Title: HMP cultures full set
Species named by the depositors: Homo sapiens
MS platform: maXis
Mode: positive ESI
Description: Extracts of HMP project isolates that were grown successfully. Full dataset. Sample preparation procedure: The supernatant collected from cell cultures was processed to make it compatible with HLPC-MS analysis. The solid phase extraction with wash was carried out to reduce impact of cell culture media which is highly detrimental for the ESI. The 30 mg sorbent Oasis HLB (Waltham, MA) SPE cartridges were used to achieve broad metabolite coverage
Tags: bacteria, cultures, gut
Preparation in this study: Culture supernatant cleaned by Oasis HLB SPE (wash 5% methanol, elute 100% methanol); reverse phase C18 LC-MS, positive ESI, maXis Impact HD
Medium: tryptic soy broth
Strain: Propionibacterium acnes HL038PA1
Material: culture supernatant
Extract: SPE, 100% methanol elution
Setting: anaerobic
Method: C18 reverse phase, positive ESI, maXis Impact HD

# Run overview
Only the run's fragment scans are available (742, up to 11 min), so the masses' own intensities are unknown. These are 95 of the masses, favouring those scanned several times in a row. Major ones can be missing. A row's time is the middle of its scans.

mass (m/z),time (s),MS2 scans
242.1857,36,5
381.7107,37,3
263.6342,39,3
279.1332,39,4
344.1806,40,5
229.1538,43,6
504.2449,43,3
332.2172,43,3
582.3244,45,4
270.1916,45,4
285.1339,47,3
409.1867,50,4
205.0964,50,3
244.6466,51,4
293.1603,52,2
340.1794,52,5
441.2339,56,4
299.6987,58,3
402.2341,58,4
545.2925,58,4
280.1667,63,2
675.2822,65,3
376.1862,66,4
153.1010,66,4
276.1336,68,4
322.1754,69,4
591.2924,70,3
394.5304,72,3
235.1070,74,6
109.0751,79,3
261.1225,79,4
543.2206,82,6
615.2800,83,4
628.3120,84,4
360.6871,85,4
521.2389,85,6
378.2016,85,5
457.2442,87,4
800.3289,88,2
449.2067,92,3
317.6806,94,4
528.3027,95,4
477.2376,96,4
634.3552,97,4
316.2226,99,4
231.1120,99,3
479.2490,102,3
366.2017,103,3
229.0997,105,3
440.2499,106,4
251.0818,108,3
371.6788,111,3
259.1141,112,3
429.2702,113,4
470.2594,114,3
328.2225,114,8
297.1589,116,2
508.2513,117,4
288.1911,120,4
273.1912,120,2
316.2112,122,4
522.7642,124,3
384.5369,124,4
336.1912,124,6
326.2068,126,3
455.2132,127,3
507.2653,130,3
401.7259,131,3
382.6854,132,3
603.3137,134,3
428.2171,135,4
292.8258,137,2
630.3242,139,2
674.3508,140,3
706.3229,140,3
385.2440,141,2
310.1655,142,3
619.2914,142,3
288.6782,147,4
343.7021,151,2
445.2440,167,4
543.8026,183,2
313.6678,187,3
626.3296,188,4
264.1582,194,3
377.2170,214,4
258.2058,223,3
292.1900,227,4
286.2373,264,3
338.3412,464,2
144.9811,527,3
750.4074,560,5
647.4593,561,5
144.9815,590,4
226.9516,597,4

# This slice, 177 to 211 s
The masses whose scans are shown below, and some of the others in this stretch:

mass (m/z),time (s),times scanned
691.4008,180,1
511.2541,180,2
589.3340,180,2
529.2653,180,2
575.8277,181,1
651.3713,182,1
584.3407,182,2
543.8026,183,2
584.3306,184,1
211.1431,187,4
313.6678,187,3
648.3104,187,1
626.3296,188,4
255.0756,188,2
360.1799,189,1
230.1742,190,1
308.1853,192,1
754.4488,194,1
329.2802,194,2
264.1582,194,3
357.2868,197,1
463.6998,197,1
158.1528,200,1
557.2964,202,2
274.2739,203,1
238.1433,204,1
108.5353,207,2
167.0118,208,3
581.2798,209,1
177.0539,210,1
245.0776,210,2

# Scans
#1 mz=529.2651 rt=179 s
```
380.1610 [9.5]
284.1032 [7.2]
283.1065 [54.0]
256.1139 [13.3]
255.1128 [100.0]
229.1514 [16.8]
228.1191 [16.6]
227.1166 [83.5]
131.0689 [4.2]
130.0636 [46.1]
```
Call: Ion formula probably C27H37N4O7+. This ion alone may not settle the call. Confidence 0.86.
Peak assignments:
130.0636 C9H8N+
227.1166 C14H15N2O+
255.1128 C15H15N2O2+
283.1065 C16H15N2O3+
284.1032 C15H14N3O3+

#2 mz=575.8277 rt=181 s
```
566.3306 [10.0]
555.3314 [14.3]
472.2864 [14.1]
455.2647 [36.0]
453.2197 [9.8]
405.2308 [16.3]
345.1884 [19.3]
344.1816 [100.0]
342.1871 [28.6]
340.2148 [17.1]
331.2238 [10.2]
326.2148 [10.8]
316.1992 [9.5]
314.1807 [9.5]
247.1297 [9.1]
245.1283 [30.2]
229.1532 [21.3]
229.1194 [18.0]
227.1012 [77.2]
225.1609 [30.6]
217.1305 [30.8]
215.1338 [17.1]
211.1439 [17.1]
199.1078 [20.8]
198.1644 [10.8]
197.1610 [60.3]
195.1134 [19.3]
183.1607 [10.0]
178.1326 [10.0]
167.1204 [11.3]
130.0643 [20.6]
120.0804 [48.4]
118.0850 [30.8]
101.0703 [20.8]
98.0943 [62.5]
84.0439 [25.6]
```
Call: By mass alone: 130.0643 C9H8N+, 120.0804 C8H10N+, 118.0850 C5H12NO2+, 101.0703 C4H9N2O+, 84.0439 C4H6NO+. Commonly read as 130.0643 (indole methylene), 120.0804 (phenylalanine immonium), 84.0439 (glutamate or glutamine fragment), though other structures fit. Formula: undetermined. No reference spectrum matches.

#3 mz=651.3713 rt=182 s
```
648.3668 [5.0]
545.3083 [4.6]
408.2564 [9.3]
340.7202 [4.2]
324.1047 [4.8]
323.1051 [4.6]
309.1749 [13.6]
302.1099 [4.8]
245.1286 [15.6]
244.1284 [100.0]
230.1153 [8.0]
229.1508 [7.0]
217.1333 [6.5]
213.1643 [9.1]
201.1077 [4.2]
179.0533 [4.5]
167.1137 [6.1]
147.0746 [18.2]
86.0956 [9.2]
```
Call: C31H51N6O9+; most likely C31H50N6O9 as [M+H]+. No structure assigned. This scan alone may not settle the call. Confidence 0.84.
Peak assignments:
86.0956 C5H12N+
167.1137 C4H15N4O3+
201.1077 C6H13N6O2+
213.1643 C16H21+
217.1333 C13H17N2O+
244.1284 C10H18N3O4+
245.1286 C14H17N2O2+
309.1749 C11H25N4O6+
545.3083 C27H41N6O6+

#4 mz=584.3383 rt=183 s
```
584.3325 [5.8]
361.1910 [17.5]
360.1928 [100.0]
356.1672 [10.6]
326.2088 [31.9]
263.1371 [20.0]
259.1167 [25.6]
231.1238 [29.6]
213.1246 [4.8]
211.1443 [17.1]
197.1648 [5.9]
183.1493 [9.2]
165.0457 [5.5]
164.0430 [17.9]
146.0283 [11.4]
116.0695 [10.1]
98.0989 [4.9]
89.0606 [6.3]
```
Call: By mass alone: 116.0695 C5H10NO2+, 89.0606 C4H9O2+. Formula: undetermined. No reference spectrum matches.

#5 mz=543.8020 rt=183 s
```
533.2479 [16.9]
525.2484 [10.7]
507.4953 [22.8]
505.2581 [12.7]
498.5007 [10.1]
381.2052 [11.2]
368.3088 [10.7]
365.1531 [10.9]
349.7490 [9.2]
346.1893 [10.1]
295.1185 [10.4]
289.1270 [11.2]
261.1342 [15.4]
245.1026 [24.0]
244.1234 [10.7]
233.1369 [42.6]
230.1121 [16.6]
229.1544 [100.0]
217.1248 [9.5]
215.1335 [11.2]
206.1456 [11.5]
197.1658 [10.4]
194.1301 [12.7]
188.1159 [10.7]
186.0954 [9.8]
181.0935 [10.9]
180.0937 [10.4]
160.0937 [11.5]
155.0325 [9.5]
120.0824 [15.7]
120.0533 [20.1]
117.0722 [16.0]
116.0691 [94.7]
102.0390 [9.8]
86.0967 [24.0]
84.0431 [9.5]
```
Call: By mass alone: 116.0691 C5H10NO2+, 86.0967 C5H12N+. Commonly read as 86.0967 (leucine or isoleucine immonium), though other structures fit. Formula: undetermined. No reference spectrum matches.

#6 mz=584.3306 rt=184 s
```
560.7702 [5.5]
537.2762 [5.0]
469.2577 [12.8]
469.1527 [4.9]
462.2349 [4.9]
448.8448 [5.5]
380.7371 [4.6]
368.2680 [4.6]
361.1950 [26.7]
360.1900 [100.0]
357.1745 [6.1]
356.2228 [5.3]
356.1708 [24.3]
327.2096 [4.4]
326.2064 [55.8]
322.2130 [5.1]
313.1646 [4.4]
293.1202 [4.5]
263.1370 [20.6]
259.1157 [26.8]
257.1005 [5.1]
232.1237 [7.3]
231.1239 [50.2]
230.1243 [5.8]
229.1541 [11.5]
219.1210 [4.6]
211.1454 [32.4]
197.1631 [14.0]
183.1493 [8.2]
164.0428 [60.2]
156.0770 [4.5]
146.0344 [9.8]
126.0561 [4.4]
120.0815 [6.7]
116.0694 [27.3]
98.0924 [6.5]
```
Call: By mass alone: 120.0815 C8H10N+, 116.0694 C5H10NO2+. Formula: undetermined. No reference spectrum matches.

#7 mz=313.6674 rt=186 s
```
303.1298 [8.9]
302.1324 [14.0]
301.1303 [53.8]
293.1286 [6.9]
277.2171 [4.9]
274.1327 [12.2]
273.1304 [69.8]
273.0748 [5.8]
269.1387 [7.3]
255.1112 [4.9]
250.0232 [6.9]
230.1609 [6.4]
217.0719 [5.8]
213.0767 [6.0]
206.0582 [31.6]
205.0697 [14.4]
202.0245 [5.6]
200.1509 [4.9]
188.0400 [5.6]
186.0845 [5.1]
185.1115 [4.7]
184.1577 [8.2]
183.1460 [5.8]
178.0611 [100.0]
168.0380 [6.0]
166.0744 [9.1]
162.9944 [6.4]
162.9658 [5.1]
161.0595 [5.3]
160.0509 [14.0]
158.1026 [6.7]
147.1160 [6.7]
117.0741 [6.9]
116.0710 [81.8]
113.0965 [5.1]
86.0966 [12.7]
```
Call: By mass alone: 113.0965 C7H13O+, 86.0966 C5H12N+. Formula: undetermined. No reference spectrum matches.

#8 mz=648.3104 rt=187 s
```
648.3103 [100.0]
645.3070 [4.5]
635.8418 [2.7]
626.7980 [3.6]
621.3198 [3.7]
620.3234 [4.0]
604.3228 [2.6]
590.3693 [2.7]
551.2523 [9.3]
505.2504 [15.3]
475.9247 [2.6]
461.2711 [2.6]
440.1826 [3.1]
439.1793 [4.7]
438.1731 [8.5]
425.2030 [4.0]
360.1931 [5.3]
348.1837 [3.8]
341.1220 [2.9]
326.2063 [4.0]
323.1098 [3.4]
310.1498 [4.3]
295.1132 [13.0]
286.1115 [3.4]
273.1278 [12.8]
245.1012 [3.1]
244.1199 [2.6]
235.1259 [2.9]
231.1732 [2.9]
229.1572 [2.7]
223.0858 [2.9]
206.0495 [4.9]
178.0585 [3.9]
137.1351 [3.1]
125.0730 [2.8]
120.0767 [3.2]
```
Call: Ion formula probably C31H43N7NaO7+. This scan alone may not settle the call. Confidence 0.77.
Peak assignments:
120.0767 C3H10N3O2+
178.0585 C6H9N3NaO2+
223.0858 C14H11N2O+
231.1732 C16H23O+
235.1259 C8H16N6NaO+
348.1837 C11H27N5NaO6+
551.2523 C29H35N4O7+
604.3228 C30H43N7NaO5+
648.3103 C31H43N7NaO7+ (precursor)

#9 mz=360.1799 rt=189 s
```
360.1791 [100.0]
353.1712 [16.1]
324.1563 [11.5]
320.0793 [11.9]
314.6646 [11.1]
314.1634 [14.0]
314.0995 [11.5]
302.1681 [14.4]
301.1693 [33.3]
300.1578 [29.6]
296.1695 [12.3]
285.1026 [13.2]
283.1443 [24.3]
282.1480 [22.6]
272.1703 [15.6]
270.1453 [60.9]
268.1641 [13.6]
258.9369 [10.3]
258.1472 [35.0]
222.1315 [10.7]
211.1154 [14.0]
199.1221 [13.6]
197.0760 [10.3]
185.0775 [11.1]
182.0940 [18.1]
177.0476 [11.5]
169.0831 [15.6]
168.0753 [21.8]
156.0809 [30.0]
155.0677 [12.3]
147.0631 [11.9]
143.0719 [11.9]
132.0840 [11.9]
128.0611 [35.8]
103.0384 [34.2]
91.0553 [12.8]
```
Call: Ion formula probably C20H26NO5+. This scan alone may not settle the call.

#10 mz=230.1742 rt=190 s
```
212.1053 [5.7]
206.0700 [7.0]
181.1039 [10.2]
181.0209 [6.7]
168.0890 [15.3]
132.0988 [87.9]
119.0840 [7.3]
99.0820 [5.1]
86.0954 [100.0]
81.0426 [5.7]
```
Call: The ion is C12H24NO3+. This scan alone may not settle the call. Some main peaks are unassigned, so the spectrum may be mixed.

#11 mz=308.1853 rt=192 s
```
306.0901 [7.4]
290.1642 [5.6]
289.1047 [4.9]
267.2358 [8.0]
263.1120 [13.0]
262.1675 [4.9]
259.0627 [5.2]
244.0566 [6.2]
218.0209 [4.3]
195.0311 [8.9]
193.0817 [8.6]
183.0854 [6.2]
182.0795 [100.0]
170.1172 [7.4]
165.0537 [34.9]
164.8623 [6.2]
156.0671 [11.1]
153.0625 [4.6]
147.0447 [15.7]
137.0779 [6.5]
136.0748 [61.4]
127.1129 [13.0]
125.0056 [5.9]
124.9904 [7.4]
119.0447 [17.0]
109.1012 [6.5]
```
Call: [M+H]+ of C17H25NO4; a weak lead is Tyr-C8:0, CCCCCCCC(=O)NC(Cc1ccc(O)cc1)C(=O)O or something close to it. This scan alone may not settle the call. Confidence 0.54.
Peak assignments:
109.1012 C8H13+
136.0748 C8H10NO+
147.0447 C9H7O2+
165.0537 C9H9O3+
170.1172 C9H16NO2+
182.0795 C9H12NO3+
Structure candidates for C17H25NO4 [M+H]+, most likely first:
Tyr-C8:0, CCCCCCCC(=O)NC(Cc1ccc(O)cc1)C(=O)O (0.17)
other (0.83)

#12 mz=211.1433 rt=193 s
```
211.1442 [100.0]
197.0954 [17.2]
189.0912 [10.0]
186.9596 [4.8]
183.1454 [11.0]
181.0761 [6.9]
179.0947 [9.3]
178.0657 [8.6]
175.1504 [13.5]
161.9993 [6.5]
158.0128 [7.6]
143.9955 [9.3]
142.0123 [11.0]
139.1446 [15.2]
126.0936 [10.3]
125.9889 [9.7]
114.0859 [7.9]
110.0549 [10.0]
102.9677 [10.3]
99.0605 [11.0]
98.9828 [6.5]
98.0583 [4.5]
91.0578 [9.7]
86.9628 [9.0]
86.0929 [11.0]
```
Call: The ion is C11H19N2O2+. This scan alone may not settle the call.

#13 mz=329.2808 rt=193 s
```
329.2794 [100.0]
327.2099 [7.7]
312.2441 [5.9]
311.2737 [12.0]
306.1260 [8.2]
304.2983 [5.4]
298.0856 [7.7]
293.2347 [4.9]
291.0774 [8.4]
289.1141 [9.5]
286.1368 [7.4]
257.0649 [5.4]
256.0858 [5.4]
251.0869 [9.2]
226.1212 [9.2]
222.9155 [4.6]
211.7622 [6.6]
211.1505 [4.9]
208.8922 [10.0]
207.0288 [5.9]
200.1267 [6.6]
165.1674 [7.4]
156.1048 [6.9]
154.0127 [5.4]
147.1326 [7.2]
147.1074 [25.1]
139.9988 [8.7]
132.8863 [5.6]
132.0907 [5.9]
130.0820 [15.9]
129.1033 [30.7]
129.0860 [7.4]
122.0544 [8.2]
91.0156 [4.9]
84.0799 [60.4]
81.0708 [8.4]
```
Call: [M+H]+ of C18H36N2O3; a weak lead is Lys-C12:0, CCCCCCCCCCCC(=O)NC(CCCCN)C(=O)O or something close to it.

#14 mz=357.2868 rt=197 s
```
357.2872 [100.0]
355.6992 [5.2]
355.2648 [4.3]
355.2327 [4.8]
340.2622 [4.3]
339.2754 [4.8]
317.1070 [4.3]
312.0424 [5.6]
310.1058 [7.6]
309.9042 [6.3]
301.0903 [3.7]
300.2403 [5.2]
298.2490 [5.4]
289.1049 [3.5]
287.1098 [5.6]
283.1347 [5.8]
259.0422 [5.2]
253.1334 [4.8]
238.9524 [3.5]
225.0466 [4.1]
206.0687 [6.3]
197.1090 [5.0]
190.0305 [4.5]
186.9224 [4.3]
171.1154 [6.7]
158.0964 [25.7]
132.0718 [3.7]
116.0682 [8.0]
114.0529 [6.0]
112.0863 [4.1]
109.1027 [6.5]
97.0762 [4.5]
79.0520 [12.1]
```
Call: [M+H]+ of C18H36N4O3; a weak lead is Arg-C12:0, CCCCCCCCCCCC(=O)NC(CCCNC(=N)N)C(=O)O or something close to it.

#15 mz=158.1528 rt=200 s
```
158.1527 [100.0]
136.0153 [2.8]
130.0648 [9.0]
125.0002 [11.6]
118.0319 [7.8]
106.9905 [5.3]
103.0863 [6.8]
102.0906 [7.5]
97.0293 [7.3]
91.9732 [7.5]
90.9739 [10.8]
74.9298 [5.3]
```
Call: Ion formula probably C9H20NO+. This scan alone may not settle the call.

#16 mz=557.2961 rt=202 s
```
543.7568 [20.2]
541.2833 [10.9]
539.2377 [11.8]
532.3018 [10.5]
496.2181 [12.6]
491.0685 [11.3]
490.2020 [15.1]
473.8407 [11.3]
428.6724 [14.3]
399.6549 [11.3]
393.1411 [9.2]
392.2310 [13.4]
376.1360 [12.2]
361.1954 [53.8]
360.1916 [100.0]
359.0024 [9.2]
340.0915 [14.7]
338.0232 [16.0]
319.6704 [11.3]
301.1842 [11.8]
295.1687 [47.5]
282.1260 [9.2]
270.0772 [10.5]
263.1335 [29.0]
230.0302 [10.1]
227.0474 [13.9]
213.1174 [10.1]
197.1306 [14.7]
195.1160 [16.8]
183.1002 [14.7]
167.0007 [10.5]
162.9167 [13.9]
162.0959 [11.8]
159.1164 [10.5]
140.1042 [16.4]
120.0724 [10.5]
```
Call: Ion formula probably C29H41N4O7+. This scan alone may not settle the call. Confidence 0.80.
Peak assignments:
159.1164 C12H15+
183.1002 C10H15O3+
195.1160 C15H15+
197.1306 C15H17+
213.1174 C5H17N4O5+
230.0302 C8H8NO7+
263.1335 C9H19N4O5+
282.1260 C21H16N+
295.1687 C20H23O2+
301.1842 C13H25N4O4+
340.0915 C17H14N3O5+
360.1916 C19H26N3O4+
376.1360 C19H22NO7+
392.2310 C24H30N3O2+
393.1411 C17H21N4O7+
496.2181 C27H32N2O7+•

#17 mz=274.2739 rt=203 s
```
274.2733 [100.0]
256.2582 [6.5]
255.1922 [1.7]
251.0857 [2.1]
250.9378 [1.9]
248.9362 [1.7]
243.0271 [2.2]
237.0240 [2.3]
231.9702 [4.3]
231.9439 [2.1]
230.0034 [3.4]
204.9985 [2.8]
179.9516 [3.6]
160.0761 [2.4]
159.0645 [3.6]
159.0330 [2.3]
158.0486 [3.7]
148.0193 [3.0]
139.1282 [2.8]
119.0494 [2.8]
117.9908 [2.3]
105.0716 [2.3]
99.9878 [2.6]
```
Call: Ion formula probably C16H36NO2+.

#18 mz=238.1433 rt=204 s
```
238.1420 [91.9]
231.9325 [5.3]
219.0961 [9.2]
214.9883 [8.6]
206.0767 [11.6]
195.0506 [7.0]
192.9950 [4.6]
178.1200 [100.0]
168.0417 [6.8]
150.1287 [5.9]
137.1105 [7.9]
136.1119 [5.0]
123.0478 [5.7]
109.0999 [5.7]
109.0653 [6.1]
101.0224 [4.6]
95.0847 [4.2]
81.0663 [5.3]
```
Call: The ion is C13H20NO3+. This scan alone may not settle the call. Some main peaks are unassigned, so the spectrum may be mixed.

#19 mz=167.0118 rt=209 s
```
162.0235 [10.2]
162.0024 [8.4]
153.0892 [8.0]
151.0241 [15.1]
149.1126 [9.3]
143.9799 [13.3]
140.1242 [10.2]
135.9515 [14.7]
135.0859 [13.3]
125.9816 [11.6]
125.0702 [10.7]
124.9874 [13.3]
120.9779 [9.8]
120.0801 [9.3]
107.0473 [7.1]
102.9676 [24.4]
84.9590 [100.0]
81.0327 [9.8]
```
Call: Reads as inorganic or metal-containing ion. This scan alone may not settle the call. Confidence 0.78.

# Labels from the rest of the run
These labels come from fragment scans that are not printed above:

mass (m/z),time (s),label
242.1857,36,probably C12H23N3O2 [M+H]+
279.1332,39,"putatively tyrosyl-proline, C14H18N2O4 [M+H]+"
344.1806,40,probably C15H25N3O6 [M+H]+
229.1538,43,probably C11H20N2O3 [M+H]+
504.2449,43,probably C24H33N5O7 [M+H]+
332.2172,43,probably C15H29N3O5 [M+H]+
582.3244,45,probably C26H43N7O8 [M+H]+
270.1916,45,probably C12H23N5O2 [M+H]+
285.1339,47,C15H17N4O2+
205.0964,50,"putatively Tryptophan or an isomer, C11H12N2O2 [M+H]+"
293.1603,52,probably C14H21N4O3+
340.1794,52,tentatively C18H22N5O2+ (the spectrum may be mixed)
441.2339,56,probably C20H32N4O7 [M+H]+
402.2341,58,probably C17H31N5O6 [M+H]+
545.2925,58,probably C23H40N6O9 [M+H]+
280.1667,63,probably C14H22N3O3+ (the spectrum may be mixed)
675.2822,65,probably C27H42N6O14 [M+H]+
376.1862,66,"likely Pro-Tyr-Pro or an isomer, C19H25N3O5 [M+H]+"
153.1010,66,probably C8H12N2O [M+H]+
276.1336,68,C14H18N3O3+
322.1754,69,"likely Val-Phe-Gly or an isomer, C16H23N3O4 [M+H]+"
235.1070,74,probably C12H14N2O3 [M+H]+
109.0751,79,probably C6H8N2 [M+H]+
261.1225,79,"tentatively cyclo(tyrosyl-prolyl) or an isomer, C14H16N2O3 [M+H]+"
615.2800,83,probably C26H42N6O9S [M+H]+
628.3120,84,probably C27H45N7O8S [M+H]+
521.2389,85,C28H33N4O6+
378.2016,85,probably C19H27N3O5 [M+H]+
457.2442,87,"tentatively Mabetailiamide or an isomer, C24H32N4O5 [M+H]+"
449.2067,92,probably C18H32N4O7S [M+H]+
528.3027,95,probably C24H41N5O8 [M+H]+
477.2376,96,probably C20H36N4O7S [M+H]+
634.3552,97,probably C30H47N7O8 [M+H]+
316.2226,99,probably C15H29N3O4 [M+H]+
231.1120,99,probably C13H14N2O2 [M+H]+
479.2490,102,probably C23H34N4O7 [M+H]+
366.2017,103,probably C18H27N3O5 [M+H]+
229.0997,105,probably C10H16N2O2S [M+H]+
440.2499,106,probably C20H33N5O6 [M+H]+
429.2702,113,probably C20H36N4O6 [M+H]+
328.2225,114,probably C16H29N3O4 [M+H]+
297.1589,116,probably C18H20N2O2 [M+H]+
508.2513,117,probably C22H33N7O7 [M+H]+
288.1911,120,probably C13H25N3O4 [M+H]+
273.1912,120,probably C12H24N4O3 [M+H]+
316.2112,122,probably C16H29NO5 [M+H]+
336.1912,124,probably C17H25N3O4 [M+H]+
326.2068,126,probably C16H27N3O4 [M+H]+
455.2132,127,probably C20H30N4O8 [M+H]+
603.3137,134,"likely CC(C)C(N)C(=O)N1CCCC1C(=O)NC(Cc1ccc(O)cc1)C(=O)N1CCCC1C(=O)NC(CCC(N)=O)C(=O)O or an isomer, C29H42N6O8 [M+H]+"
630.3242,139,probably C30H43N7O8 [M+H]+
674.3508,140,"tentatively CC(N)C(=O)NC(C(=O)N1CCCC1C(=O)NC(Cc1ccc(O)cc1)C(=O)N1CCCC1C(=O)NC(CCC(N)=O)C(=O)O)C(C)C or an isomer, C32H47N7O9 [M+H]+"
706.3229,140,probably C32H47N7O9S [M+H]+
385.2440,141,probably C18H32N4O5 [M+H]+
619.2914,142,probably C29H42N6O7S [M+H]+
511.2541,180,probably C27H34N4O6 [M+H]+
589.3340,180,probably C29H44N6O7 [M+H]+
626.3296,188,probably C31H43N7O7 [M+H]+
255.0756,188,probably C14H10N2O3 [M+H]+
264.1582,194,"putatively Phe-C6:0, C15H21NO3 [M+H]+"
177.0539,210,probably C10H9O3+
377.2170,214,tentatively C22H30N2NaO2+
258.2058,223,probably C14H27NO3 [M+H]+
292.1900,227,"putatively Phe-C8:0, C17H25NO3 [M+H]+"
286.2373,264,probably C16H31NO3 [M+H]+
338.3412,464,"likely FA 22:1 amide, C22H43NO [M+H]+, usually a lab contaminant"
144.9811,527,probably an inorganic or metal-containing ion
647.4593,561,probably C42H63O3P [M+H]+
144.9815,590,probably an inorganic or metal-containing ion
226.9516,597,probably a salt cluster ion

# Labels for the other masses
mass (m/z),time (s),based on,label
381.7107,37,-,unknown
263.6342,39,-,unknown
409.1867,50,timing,probably [2M+H]+ of the molecule that gives 205.0964 (putatively Tryptophan or an isomer)
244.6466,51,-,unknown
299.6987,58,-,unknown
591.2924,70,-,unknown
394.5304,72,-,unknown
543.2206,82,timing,probably [2M+Na]+ of the molecule that gives 261.1225 (tentatively cyclo(tyrosyl-prolyl) or an isomer)
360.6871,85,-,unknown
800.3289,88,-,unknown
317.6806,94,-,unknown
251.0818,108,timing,probably [M+Na]+ of the molecule that gives 229.0997 (C10H16N2O2S)
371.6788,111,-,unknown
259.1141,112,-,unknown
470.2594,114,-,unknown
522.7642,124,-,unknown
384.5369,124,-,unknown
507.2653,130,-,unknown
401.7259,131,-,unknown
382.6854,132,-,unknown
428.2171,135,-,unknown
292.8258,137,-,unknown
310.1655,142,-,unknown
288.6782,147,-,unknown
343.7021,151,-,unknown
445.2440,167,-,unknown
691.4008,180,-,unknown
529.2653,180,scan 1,tentatively C27H37N4O7+
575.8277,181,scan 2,unknown
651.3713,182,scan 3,probably C31H50N6O9 [M+H]+
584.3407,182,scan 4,unknown
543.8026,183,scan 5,unknown
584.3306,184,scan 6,unknown
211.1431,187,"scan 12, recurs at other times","probably C11H19N2O2+ (perhaps background, or a peak's tail)"
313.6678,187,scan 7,unknown
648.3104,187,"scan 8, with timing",probably [M+Na]+ of the molecule that gives 626.3296 (C31H43N7O7)
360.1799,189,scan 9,tentatively C20H26NO5+
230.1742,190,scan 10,probably C12H24NO3+ (the spectrum may be mixed)
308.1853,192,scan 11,"tentatively Tyr-C8:0 or an isomer, C17H25NO4 [M+H]+"
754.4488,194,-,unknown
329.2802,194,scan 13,"tentatively Lys-C12:0 or an isomer, C18H36N2O3 [M+H]+"
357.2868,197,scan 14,"tentatively Arg-C12:0 or an isomer, C18H36N4O3 [M+H]+"
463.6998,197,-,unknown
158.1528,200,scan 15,tentatively C9H20NO+
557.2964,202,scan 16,tentatively C29H41N4O7+
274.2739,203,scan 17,tentatively C16H36NO2+
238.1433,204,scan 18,probably C13H20NO3+ (the spectrum may be mixed)
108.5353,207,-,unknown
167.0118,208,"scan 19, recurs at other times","probably an inorganic or metal-containing ion (perhaps background, or a peak's tail)"
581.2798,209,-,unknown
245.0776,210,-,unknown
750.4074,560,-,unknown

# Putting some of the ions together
- At 50 s, 2 masses probably come from one molecule, putatively Tryptophan or an isomer (C11H12N2O2): 205.0964 [M+H]+ and 409.1867 [2M+H]+.
- At 79 s, 2 masses probably come from one molecule, tentatively cyclo(tyrosyl-prolyl) or an isomer (C14H16N2O3): 261.1225 [M+H]+ and 543.2206 [2M+Na]+.
- At 105 s, 2 masses probably come from one molecule, C10H16N2O2S: 229.0997 [M+H]+ and 251.0818 [M+Na]+.
- At 188 s, 2 masses probably come from one molecule, C31H43N7O7: 626.3296 [M+H]+ and 648.3104 [M+Na]+.